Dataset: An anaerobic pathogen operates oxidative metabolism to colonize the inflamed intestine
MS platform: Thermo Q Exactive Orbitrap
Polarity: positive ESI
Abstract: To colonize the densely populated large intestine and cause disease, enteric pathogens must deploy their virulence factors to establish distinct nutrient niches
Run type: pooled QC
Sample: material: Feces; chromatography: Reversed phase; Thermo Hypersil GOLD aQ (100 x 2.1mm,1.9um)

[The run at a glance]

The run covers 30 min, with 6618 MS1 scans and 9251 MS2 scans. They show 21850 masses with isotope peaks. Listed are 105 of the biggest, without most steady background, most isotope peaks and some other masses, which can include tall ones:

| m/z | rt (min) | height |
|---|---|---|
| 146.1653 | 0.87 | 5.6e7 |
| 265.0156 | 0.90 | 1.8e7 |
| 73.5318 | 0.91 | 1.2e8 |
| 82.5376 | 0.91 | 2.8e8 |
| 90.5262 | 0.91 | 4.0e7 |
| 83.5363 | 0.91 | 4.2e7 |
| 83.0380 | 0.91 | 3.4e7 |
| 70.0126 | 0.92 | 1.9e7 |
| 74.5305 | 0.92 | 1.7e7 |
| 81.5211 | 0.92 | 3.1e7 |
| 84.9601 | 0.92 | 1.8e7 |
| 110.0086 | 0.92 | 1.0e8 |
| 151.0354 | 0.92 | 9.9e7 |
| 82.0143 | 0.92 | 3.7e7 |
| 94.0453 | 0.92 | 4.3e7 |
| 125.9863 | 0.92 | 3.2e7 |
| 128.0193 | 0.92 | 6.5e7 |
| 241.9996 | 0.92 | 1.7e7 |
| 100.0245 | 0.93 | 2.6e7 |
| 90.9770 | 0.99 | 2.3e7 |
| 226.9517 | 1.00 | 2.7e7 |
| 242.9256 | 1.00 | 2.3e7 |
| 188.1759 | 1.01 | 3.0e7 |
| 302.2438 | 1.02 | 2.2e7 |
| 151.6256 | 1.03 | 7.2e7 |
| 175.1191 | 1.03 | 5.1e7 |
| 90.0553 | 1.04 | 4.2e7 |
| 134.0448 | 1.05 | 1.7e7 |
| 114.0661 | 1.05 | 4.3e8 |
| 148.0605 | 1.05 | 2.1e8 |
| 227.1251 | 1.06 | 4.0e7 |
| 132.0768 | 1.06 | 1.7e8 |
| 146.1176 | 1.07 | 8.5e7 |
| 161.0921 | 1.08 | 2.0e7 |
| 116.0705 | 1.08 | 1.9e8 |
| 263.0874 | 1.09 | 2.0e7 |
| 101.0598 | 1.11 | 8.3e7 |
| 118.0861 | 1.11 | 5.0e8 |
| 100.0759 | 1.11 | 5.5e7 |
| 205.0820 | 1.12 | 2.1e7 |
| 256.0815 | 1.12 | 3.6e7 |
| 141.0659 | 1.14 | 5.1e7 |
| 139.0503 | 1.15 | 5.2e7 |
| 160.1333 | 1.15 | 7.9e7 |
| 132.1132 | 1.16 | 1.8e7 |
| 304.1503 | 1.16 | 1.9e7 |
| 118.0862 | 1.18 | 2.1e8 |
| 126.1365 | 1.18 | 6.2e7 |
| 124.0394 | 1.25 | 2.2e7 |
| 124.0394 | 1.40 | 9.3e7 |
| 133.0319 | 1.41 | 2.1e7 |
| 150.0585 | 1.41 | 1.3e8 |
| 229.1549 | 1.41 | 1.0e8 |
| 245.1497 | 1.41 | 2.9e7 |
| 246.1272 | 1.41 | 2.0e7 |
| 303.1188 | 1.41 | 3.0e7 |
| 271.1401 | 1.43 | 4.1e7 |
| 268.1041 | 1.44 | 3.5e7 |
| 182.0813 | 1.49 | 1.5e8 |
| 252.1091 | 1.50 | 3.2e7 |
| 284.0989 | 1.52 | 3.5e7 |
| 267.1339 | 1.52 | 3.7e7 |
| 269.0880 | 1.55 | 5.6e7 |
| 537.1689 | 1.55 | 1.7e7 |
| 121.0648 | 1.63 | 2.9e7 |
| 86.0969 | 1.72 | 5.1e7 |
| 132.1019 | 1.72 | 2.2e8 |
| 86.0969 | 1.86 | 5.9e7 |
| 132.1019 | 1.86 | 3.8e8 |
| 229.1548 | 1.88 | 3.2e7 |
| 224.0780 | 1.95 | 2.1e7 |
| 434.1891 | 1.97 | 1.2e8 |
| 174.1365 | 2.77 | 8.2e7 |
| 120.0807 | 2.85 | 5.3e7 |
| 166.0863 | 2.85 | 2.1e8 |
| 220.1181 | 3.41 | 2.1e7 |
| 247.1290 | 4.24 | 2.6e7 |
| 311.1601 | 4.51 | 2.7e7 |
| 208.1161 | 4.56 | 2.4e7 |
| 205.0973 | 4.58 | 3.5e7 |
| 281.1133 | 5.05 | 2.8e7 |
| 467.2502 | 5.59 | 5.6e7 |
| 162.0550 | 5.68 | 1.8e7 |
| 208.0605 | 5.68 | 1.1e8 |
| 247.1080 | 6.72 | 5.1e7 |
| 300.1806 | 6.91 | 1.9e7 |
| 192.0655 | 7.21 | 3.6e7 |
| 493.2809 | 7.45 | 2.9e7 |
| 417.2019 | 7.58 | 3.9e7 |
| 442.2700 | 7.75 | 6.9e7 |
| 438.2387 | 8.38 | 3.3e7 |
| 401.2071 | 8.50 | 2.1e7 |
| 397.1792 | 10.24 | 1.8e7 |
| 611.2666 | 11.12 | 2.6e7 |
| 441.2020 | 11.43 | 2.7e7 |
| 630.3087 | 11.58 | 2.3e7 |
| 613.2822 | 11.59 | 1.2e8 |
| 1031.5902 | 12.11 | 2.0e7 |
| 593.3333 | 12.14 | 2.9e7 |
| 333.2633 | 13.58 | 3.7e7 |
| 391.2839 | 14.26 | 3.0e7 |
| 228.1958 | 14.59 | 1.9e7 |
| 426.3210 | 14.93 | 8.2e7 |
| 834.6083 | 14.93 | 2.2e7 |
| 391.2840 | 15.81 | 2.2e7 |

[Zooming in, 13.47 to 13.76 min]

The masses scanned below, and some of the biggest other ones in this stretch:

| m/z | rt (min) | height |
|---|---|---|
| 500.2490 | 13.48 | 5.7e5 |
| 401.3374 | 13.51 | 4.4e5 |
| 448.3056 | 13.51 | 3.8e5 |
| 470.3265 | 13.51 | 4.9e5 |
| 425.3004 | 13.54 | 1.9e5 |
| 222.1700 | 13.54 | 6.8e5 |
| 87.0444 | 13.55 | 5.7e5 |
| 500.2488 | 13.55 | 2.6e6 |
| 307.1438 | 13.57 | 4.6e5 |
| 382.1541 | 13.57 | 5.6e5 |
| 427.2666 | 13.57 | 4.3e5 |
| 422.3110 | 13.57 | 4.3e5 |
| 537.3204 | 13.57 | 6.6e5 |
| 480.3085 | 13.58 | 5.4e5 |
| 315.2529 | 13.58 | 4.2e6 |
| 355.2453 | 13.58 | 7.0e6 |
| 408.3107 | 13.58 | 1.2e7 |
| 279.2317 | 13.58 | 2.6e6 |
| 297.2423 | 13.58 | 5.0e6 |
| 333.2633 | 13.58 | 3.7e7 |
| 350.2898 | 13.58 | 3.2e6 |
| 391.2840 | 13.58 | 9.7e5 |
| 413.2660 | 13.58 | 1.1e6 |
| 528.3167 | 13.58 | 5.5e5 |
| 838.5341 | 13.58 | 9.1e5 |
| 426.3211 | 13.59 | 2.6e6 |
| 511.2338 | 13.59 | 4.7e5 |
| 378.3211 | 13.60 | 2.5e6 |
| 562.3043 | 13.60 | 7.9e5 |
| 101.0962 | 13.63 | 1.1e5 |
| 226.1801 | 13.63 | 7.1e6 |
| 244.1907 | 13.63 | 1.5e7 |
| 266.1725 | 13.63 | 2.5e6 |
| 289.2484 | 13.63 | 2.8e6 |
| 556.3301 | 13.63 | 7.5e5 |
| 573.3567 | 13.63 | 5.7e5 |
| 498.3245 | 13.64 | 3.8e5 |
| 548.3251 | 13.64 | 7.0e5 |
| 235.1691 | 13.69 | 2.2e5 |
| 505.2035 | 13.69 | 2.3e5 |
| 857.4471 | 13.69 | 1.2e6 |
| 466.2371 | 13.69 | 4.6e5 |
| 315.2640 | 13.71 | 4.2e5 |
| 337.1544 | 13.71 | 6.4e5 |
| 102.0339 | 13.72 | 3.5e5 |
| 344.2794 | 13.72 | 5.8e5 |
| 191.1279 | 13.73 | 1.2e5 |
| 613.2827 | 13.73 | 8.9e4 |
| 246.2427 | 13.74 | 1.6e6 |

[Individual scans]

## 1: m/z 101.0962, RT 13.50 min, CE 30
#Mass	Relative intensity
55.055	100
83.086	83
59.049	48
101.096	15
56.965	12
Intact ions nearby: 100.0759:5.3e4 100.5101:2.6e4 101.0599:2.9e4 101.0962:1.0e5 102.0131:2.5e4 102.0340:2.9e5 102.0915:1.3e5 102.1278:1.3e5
C6H13O+; most likely C6H12O as [M+H]+. No structure assigned. (p = 0.73).
Peak formulas, by exact mass: m/z 101.096 C6H13O+ (precursor); m/z 83.086 C6H11+ (H2O lost); m/z 59.049 C3H7O+ (C3H6 lost); m/z 55.055 C4H7+ (C2H6O lost)

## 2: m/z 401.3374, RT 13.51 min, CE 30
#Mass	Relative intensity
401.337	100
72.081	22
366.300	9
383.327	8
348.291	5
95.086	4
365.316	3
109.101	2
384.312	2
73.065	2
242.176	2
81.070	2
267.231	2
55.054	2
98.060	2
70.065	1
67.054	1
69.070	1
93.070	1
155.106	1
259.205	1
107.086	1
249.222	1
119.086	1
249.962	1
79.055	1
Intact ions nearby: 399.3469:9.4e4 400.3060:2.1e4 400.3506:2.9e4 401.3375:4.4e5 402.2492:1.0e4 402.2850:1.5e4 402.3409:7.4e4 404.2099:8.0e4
C22H45N2O4+; most likely C22H44N2O4 as [M+H]+. No structure assigned. (p = 0.97).
Peak formulas, by exact mass: m/z 401.337 C22H45N2O4+ (precursor); m/z 384.312 C22H42NO4+ (NH3 lost); m/z 383.327 C22H43N2O3+ (H2O lost); m/z 366.300 C22H40NO3+ (H2O + NH3 lost); m/z 365.316 C22H41N2O2+ (2 H2O lost); m/z 348.291 C22H38NO2+ (2 H2O + NH3 lost); m/z 242.176 C13H24NO3+; m/z 155.106 C9H15O2+; m/z 109.101 C8H13+; m/z 107.086 C8H11+; m/z 98.060 C5H8NO+; m/z 95.086 C7H11+; m/z 93.070 C7H9+; m/z 81.070 C6H9+; m/z 73.065 C4H9O+; m/z 72.081 C4H10N+; m/z 70.065 C4H8N+; m/z 69.070 C5H9+; m/z 67.054 C5H7+; m/z 55.054 C4H7+

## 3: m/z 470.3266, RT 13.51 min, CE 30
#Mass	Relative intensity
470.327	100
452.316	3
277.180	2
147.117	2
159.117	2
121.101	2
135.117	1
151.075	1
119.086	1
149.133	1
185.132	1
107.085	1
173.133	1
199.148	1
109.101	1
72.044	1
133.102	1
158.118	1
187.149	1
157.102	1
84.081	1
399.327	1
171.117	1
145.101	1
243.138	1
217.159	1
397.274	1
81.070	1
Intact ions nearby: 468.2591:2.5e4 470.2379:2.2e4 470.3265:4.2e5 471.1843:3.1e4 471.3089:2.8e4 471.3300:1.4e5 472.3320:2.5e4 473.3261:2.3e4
The ion is C29H44NO4+. (p = 0.99).
Peak formulas, by exact mass: m/z 470.327 C29H44NO4+ (precursor); m/z 452.316 C29H42NO3+ (H2O lost); m/z 399.327 C27H43O2+ (C2HNO2 lost); m/z 397.274 C26H37O3+ (C3H7NO lost); m/z 277.180 C17H25O3+; m/z 243.138 C16H19O2+; m/z 217.159 C15H21O+; m/z 199.148 C15H19+; m/z 187.149 C14H19+; m/z 185.132 C14H17+; m/z 173.133 C13H17+; m/z 171.117 C13H15+; m/z 159.117 C12H15+; m/z 158.118 C8H16NO2+; m/z 157.102 C12H13+; m/z 151.075 C9H11O2+; m/z 149.133 C11H17+; m/z 147.117 C11H15+; m/z 145.101 C11H13+; m/z 135.117 C10H15+; m/z 133.102 C10H13+; m/z 121.101 C9H13+; m/z 119.086 C9H11+; m/z 109.101 C8H13+; m/z 107.085 C8H11+; m/z 84.081 C5H10N+; m/z 81.070 C6H9+; m/z 72.044 C3H6NO+

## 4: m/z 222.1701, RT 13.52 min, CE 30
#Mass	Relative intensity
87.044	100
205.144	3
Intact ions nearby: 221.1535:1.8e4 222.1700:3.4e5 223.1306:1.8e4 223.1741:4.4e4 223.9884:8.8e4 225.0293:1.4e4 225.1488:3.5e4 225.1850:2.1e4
The ion is C10H24NO4+. (p = 0.98).
Peak formulas, by exact mass: m/z 87.044 C4H7O2+

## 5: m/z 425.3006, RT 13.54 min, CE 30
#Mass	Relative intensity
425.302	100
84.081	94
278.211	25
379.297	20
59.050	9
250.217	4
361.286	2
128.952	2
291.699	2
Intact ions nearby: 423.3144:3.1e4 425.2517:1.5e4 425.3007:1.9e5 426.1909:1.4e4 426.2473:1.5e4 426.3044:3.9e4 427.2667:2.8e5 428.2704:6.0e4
The ion is C23H41N2O5+. (p = 0.99).
Peak formulas, by exact mass: m/z 425.302 C23H41N2O5+ (precursor); m/z 379.297 C22H39N2O3+ (CH2O2 lost); m/z 278.211 C17H28NO2+; m/z 84.081 C5H10N+; m/z 59.050 C3H7O+

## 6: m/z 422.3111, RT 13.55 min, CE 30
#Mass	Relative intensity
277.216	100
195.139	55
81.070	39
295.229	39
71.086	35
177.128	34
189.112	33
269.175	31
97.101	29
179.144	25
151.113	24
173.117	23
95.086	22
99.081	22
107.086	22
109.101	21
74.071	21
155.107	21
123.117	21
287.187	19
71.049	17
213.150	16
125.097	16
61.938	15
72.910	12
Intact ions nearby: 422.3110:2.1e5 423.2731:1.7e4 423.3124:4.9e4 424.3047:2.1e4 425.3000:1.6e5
Likely the lipid MG 18:1;O3 (C21H40O7, [M+NH4]+). (p = 0.77).
Peak formulas, by exact mass: m/z 277.216 C18H29O2+; m/z 195.139 C12H19O2+; m/z 189.112 C9H17O4+; m/z 179.144 C12H19O+; m/z 177.128 C12H17O+; m/z 173.117 C9H17O3+; m/z 155.107 C9H15O2+; m/z 151.113 C10H15O+; m/z 125.097 C8H13O+; m/z 123.117 C9H15+; m/z 109.101 C8H13+; m/z 107.086 C8H11+; m/z 99.081 C6H11O+; m/z 97.101 C7H13+; m/z 95.086 C7H11+; m/z 81.070 C6H9+; m/z 71.086 C5H11+; m/z 71.049 C4H7O+

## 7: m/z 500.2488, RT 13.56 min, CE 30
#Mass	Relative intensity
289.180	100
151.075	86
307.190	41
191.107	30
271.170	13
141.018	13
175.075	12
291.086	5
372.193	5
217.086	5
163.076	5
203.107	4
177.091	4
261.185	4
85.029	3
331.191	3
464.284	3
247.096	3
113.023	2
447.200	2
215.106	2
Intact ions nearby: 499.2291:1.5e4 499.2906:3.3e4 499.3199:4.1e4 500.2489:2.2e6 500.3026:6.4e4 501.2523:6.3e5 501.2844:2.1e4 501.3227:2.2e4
C24H38NO10+; most likely C24H34O10 as [M+NH4]+. No structure assigned. (p = 0.98).
Peak formulas, by exact mass: m/z 307.190 C18H27O4+; m/z 289.180 C18H25O3+; m/z 271.170 C18H23O2+; m/z 217.086 C13H13O3+; m/z 203.107 C13H15O2+; m/z 191.107 C12H15O2+; m/z 177.091 C11H13O2+; m/z 175.075 C11H11O2+; m/z 163.076 C10H11O2+; m/z 151.075 C9H11O2+; m/z 141.018 C6H5O4+

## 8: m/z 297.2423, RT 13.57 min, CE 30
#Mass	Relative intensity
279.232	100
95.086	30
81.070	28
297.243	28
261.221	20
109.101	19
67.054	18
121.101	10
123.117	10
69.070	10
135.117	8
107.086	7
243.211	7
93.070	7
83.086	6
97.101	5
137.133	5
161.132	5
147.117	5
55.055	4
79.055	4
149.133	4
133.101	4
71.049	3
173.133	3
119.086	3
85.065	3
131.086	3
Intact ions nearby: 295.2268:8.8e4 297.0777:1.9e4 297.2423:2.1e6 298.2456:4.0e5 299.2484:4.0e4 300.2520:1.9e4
The ion is C18H33O3+. (p = 1.00).
Peak formulas, by exact mass: m/z 297.243 C18H33O3+ (precursor); m/z 279.232 C18H31O2+ (H2O lost); m/z 261.221 C18H29O+ (2 H2O lost); m/z 243.211 C18H27+ (3 H2O lost); m/z 161.132 C12H17+; m/z 147.117 C11H15+; m/z 137.133 C10H17+; m/z 135.117 C10H15+; m/z 123.117 C9H15+; m/z 121.101 C9H13+; m/z 109.101 C8H13+; m/z 107.086 C8H11+; m/z 97.101 C7H13+; m/z 95.086 C7H11+; m/z 93.070 C7H9+; m/z 83.086 C6H11+; m/z 81.070 C6H9+; m/z 79.055 C6H7+; m/z 69.070 C5H9+; m/z 67.054 C5H7+; m/z 55.055 C4H7+

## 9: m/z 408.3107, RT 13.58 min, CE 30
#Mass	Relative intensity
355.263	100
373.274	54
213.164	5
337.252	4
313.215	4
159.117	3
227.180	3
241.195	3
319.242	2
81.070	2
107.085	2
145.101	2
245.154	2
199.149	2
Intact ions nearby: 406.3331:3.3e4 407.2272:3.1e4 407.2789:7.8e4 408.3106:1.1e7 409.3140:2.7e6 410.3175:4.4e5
The ion is C24H42NO4+. (p = 1.00).
Peak formulas, by exact mass: m/z 373.274 C24H37O3+ (H2O + NH3 lost); m/z 355.263 C24H35O2+ (2 H2O + NH3 lost); m/z 213.164 C16H21+

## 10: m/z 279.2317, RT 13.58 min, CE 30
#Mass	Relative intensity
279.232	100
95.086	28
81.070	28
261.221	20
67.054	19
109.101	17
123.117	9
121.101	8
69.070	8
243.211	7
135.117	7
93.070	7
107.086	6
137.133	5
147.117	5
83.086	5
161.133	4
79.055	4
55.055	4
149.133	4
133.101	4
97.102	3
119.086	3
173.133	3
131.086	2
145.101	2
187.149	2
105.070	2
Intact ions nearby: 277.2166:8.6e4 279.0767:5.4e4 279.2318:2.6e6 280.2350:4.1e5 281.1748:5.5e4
Elutes with scan 8, whose fragments include this mass, so it may be a piece broken off in the ion source. Without that clue: The ion is C18H31O2+. Possibly formed in the source. (p = 1.00).
Peak formulas, by exact mass: m/z 279.232 C18H31O2+ (precursor); m/z 261.221 C18H29O+ (H2O lost); m/z 243.211 C18H27+ (2 H2O lost); m/z 161.133 C12H17+; m/z 149.133 C11H17+; m/z 147.117 C11H15+; m/z 145.101 C11H13+; m/z 137.133 C10H17+; m/z 135.117 C10H15+; m/z 133.101 C10H13+; m/z 131.086 C10H11+; m/z 123.117 C9H15+; m/z 121.101 C9H13+; m/z 119.086 C9H11+; m/z 109.101 C8H13+; m/z 107.086 C8H11+; m/z 105.070 C8H9+; m/z 97.102 C7H13+; m/z 95.086 C7H11+; m/z 93.070 C7H9+; m/z 83.086 C6H11+; m/z 81.070 C6H9+; m/z 79.055 C6H7+; m/z 69.070 C5H9+; m/z 67.054 C5H7+; m/z 55.055 C4H7+

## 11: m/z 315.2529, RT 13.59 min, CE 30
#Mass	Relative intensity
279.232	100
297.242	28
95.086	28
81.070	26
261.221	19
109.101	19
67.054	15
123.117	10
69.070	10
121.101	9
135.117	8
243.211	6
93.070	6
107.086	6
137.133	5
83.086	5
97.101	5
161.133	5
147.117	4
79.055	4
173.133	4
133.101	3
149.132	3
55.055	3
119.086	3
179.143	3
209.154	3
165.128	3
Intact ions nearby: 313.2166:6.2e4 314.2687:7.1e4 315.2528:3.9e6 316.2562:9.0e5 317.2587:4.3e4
The ion is C18H35O4+. (p = 1.00).
Peak formulas, by exact mass: m/z 297.242 C18H33O3+ (H2O lost); m/z 279.232 C18H31O2+ (2 H2O lost); m/z 261.221 C18H29O+ (3 H2O lost); m/z 243.211 C18H27+; m/z 161.133 C12H17+; m/z 147.117 C11H15+; m/z 137.133 C10H17+; m/z 135.117 C10H15+; m/z 123.117 C9H15+; m/z 121.101 C9H13+; m/z 109.101 C8H13+; m/z 107.086 C8H11+; m/z 97.101 C7H13+; m/z 95.086 C7H11+; m/z 93.070 C7H9+; m/z 83.086 C6H11+; m/z 81.070 C6H9+; m/z 69.070 C5H9+; m/z 67.054 C5H7+

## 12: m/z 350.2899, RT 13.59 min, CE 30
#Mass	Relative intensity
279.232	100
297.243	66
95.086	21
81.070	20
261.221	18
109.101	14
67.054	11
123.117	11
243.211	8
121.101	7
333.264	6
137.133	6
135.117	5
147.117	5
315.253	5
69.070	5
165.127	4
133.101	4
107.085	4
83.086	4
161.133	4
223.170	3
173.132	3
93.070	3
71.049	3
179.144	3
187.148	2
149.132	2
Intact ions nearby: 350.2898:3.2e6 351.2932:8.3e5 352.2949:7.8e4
C18H40NO5+; most likely C18H36O5 as [M+NH4]+. No structure assigned. (p = 0.93).
Peak formulas, by exact mass: m/z 333.264 C18H37O5+ (NH3 lost); m/z 315.253 C18H35O4+ (H2O + NH3 lost); m/z 297.243 C18H33O3+ (2 H2O + NH3 lost); m/z 279.232 C18H31O2+; m/z 261.221 C18H29O+; m/z 165.127 C11H17O+; m/z 147.117 C11H15+; m/z 137.133 C10H17+; m/z 135.117 C10H15+; m/z 123.117 C9H15+; m/z 121.101 C9H13+; m/z 109.101 C8H13+; m/z 95.086 C7H11+; m/z 81.070 C6H9+; m/z 69.070 C5H9+; m/z 67.054 C5H7+
Possible structures for C18H36O5 [M+NH4]+ (probability): Isophloionolic acid, O=C(O)CCCCCCCC(O)C(O)CCCCCCCCO 19%; not listed 81%

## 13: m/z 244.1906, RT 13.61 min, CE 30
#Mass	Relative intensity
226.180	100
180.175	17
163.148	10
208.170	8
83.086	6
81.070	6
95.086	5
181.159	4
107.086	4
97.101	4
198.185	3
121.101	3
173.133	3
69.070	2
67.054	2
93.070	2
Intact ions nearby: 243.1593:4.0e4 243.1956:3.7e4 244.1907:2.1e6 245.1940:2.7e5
The ion is C13H26NO3+. (p = 1.00).
Peak formulas, by exact mass: m/z 226.180 C13H24NO2+ (H2O lost); m/z 208.170 C13H22NO+ (2 H2O lost); m/z 181.159 C12H21O+ (CH5NO2 lost); m/z 180.175 C12H22N+ (CH2O2 + H2O lost); m/z 163.148 C12H19+; m/z 95.086 C7H11+; m/z 83.086 C6H11+; m/z 81.070 C6H9+

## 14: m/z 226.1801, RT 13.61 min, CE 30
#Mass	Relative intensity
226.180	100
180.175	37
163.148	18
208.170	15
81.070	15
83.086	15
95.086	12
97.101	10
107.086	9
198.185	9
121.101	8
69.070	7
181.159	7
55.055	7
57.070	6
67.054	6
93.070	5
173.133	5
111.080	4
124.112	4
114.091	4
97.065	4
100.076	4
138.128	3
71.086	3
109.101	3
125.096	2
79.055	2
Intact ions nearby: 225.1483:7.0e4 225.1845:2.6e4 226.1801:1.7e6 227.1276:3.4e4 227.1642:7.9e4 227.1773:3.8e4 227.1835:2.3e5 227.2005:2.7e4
Appears at about the same time as scan 13, and together they fit one molecule, C13H25NO3, as [M+H]+ there and [M+H-H2O]+ here. That would make the ion C13H24NO2+.
Peak formulas, by exact mass: m/z 226.180 C13H24NO2+ (precursor); m/z 181.159 C12H21O+ (CH3NO lost); m/z 180.175 C12H22N+ (CH2O2 lost); m/z 163.148 C12H19+ (CH5NO2 lost); m/z 138.128 C9H16N+ (C4H8O2 lost); m/z 125.096 C8H13O+; m/z 124.112 C8H14N+; m/z 121.101 C9H13+; m/z 114.091 C6H12NO+; m/z 111.080 C7H11O+; m/z 109.101 C8H13+; m/z 107.086 C8H11+; m/z 100.076 C5H10NO+; m/z 97.101 C7H13+; m/z 97.065 C6H9O+; m/z 95.086 C7H11+; m/z 93.070 C7H9+; m/z 83.086 C6H11+; m/z 81.070 C6H9+; m/z 79.055 C6H7+; m/z 71.086 C5H11+; m/z 69.070 C5H9+; m/z 67.054 C5H7+; m/z 57.070 C4H9+; m/z 55.055 C4H7+

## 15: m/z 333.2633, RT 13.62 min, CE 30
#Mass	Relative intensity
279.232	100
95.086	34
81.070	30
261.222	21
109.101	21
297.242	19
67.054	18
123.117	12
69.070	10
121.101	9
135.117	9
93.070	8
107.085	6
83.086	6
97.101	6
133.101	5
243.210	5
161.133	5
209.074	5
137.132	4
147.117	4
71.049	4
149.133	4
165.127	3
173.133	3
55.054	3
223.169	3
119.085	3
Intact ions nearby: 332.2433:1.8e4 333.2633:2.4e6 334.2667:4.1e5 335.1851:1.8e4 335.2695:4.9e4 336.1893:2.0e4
Appears at about the same time as scan 12, and the two masses fit one molecule, C18H36O5, as [M+NH4]+ there and [M+H]+ here. The ion is then C18H37O5+.
Peak formulas, by exact mass: m/z 297.242 C18H33O3+ (2 H2O lost); m/z 279.232 C18H31O2+ (3 H2O lost); m/z 261.222 C18H29O+; m/z 243.210 C18H27+; m/z 173.133 C13H17+; m/z 161.133 C12H17+; m/z 149.133 C11H17+; m/z 147.117 C11H15+; m/z 137.132 C10H17+; m/z 135.117 C10H15+; m/z 133.101 C10H13+; m/z 123.117 C9H15+; m/z 121.101 C9H13+; m/z 119.085 C9H11+; m/z 109.101 C8H13+; m/z 107.085 C8H11+; m/z 97.101 C7H13+; m/z 95.086 C7H11+; m/z 93.070 C7H9+; m/z 83.086 C6H11+; m/z 81.070 C6H9+; m/z 69.070 C5H9+; m/z 67.054 C5H7+; m/z 55.054 C4H7+

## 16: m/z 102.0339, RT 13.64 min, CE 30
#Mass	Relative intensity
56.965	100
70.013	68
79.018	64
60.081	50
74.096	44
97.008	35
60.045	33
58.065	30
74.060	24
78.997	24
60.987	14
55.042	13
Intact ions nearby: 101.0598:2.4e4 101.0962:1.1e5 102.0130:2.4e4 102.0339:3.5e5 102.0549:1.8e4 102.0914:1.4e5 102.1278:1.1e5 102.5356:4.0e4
Not annotated.

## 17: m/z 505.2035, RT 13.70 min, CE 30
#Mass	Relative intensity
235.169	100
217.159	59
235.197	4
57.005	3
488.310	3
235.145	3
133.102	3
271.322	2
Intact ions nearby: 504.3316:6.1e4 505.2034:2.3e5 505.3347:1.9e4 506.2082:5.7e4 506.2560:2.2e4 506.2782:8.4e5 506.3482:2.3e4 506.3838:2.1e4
Tentative composition C24H34NaO10+. This scan alone may not settle the call. (p = 0.74).
Peak formulas, by exact mass: m/z 235.169 C15H23O2+; m/z 217.159 C15H21O+

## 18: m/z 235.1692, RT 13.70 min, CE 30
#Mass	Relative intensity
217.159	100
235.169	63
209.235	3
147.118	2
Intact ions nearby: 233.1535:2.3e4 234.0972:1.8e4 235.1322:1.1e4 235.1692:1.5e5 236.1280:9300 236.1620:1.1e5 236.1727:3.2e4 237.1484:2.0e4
Comes out with scan 17, which has this ion among its fragments, so it may be a piece formed before the scan. Going by this scan only: Tentatively Valerenic acid, CC(=CC1CCC(C)C2CCC(C)=C12)C(=O)O or a related isomer (C15H22O2, [M+H]+). (p = 0.56).
Peak formulas, by exact mass: m/z 235.169 C15H23O2+ (precursor); m/z 217.159 C15H21O+ (H2O lost)
Possible structures for C15H22O2 [M+H]+ (probability): Valerenic acid, CC(=CC1CCC(C)C2CCC(C)=C12)C(=O)O 28%; not listed 72%

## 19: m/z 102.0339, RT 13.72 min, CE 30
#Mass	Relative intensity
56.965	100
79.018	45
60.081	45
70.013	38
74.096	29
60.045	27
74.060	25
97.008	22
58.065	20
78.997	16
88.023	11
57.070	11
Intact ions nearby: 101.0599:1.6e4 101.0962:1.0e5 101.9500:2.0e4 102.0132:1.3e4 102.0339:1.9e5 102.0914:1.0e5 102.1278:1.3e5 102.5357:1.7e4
Unassigned. The spectrum may be mixed.

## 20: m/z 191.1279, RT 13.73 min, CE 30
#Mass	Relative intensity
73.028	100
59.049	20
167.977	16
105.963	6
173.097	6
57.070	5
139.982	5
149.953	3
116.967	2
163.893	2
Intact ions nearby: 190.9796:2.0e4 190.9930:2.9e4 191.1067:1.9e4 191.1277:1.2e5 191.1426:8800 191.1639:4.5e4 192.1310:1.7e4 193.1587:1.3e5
C9H19O4+; most likely C9H18O4 as [M+H]+. No structure assigned. (p = 0.74) The spectrum may be mixed.
Peak formulas, by exact mass: m/z 73.028 C3H5O2+; m/z 59.049 C3H7O+; m/z 57.070 C4H9+
Possible structures for C9H18O4 [M+H]+ (probability): 2-(2-butoxyethoxy)ethyl formate, CCCCOCCOCCOC=O 13%; not listed 87%

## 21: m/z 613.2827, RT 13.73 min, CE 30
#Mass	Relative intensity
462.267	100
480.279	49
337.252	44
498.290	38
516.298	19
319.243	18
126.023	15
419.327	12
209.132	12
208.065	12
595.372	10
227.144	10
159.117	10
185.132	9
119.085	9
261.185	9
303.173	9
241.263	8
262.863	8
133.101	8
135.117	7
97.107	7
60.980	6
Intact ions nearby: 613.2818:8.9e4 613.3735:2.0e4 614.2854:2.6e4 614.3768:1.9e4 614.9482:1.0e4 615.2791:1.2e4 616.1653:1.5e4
The ion is C26H49N2O10S2+.

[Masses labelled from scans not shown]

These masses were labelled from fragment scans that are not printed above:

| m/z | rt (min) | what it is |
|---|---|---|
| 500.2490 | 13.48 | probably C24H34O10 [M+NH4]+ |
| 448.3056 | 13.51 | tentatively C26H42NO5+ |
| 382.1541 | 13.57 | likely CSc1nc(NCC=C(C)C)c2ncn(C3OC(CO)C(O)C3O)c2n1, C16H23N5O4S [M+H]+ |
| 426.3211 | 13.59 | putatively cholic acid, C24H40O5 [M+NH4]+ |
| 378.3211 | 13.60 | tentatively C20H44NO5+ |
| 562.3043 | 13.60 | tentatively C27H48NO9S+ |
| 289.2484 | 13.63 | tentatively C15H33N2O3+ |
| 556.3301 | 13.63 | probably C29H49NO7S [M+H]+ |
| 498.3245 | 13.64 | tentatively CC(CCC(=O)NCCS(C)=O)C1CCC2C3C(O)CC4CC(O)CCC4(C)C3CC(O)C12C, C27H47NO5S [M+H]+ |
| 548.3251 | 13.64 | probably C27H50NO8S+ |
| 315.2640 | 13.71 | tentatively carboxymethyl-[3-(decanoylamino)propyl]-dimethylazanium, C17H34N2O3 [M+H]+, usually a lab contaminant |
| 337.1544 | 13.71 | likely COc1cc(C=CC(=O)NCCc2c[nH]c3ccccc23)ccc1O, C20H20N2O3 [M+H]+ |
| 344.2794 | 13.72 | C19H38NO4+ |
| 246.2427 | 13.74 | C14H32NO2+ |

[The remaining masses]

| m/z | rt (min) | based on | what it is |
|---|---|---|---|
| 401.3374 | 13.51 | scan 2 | probably C22H44N2O4 [M+H]+ |
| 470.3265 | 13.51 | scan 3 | C29H44NO4+ |
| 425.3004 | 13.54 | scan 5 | C23H41N2O5+ |
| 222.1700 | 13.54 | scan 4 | C10H24NO4+ |
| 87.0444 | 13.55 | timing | probably an in-source fragment of the molecule that gives 222.1700 (C10H24NO4+) |
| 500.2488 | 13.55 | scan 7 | probably C24H34O10 [M+NH4]+ |
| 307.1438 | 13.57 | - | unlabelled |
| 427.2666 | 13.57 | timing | probably [M+Na]+ of the molecule that gives 422.3110 (likely MG 18:1;O3) |
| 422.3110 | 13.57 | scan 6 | likely MG 18:1;O3, C21H40O7 [M+NH4]+ |
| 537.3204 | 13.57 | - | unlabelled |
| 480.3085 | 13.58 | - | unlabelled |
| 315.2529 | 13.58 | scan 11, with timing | probably [M+H-H2O]+ of the molecule that gives 333.2633 (C18H36O5) |
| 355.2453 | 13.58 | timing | probably [M+Na]+ of the molecule that gives 333.2633 (C18H36O5) |
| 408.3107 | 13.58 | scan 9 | C24H42NO4+ |
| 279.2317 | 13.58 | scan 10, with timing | C18H31O2+, probably an in-source fragment of the molecule that gives 333.2633 (C18H36O5) |
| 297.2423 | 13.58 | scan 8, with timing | probably [M+H-2H2O]+ of the molecule that gives 333.2633 (C18H36O5) |
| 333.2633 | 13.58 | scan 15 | probably C18H36O5 [M+H]+ |
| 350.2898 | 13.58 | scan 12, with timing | probably [M+NH4]+ of the molecule that gives 333.2633 (C18H36O5) |
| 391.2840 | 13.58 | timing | probably [M+H-H2O]+ of the molecule that gives 426.3211 (putatively cholic acid) |
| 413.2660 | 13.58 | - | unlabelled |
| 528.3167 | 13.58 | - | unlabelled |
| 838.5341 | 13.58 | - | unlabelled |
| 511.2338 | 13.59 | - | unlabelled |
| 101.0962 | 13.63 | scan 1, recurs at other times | probably C6H12O [M+H]+ (perhaps background, or a peak's tail) |
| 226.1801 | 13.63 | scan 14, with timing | probably [M+H-H2O]+ of the molecule that gives 244.1907 (C13H25NO3) |
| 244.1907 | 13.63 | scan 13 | C13H26NO3+, which with 266.1725 and 226.1801 fits [M+H]+ of C13H25NO3 |
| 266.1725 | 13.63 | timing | probably [M+Na]+ of the molecule that gives 244.1907 (C13H25NO3) |
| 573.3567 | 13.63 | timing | probably [M+NH4]+ of the molecule that gives 556.3301 (C29H49NO7S) |
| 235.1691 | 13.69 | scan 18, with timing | tentatively Valerenic acid or an isomer, C15H22O2 [M+H]+, though it may just be an in-source fragment of the molecule that gives 505.2035 (tentatively C24H34NaO10+) |
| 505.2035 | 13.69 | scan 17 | tentatively C24H34NaO10+ |
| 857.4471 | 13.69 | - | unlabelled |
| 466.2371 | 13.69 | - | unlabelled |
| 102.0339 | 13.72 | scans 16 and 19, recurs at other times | unlabelled (perhaps background, or a peak's tail) |
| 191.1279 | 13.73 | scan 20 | probably C9H18O4 [M+H]+ (the spectrum may be mixed) |
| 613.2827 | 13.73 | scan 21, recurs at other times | probably C26H49N2O10S2+ (perhaps background, or a peak's tail) |

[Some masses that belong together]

- At 13.57 min, 2 masses probably come from one molecule, likely MG 18:1;O3 (C21H40O7): 422.3110 [M+NH4]+ and 427.2666 [M+Na]+.
- At 13.58 min, 6 masses probably come from one molecule, C18H36O5: 333.2633 [M+H]+, 355.2453 [M+Na]+, 350.2898 [M+NH4]+, 315.2529 [M+H-H2O]+, 297.2423 [M+H-2H2O]+ and 279.2317 fragment.
- At 13.59 min, 2 masses probably come from one molecule, putatively cholic acid (C24H40O5): 426.3211 [M+NH4]+ and 391.2840 [M+H-H2O]+.
- At 13.63 min, 2 masses probably come from one molecule, C29H49NO7S: 556.3301 [M+H]+ and 573.3567 [M+NH4]+.
- At 13.63 min, 3 masses probably come from one molecule, C13H25NO3: 244.1907 [M+H]+, 266.1725 [M+Na]+ and 226.1801 [M+H-H2O]+.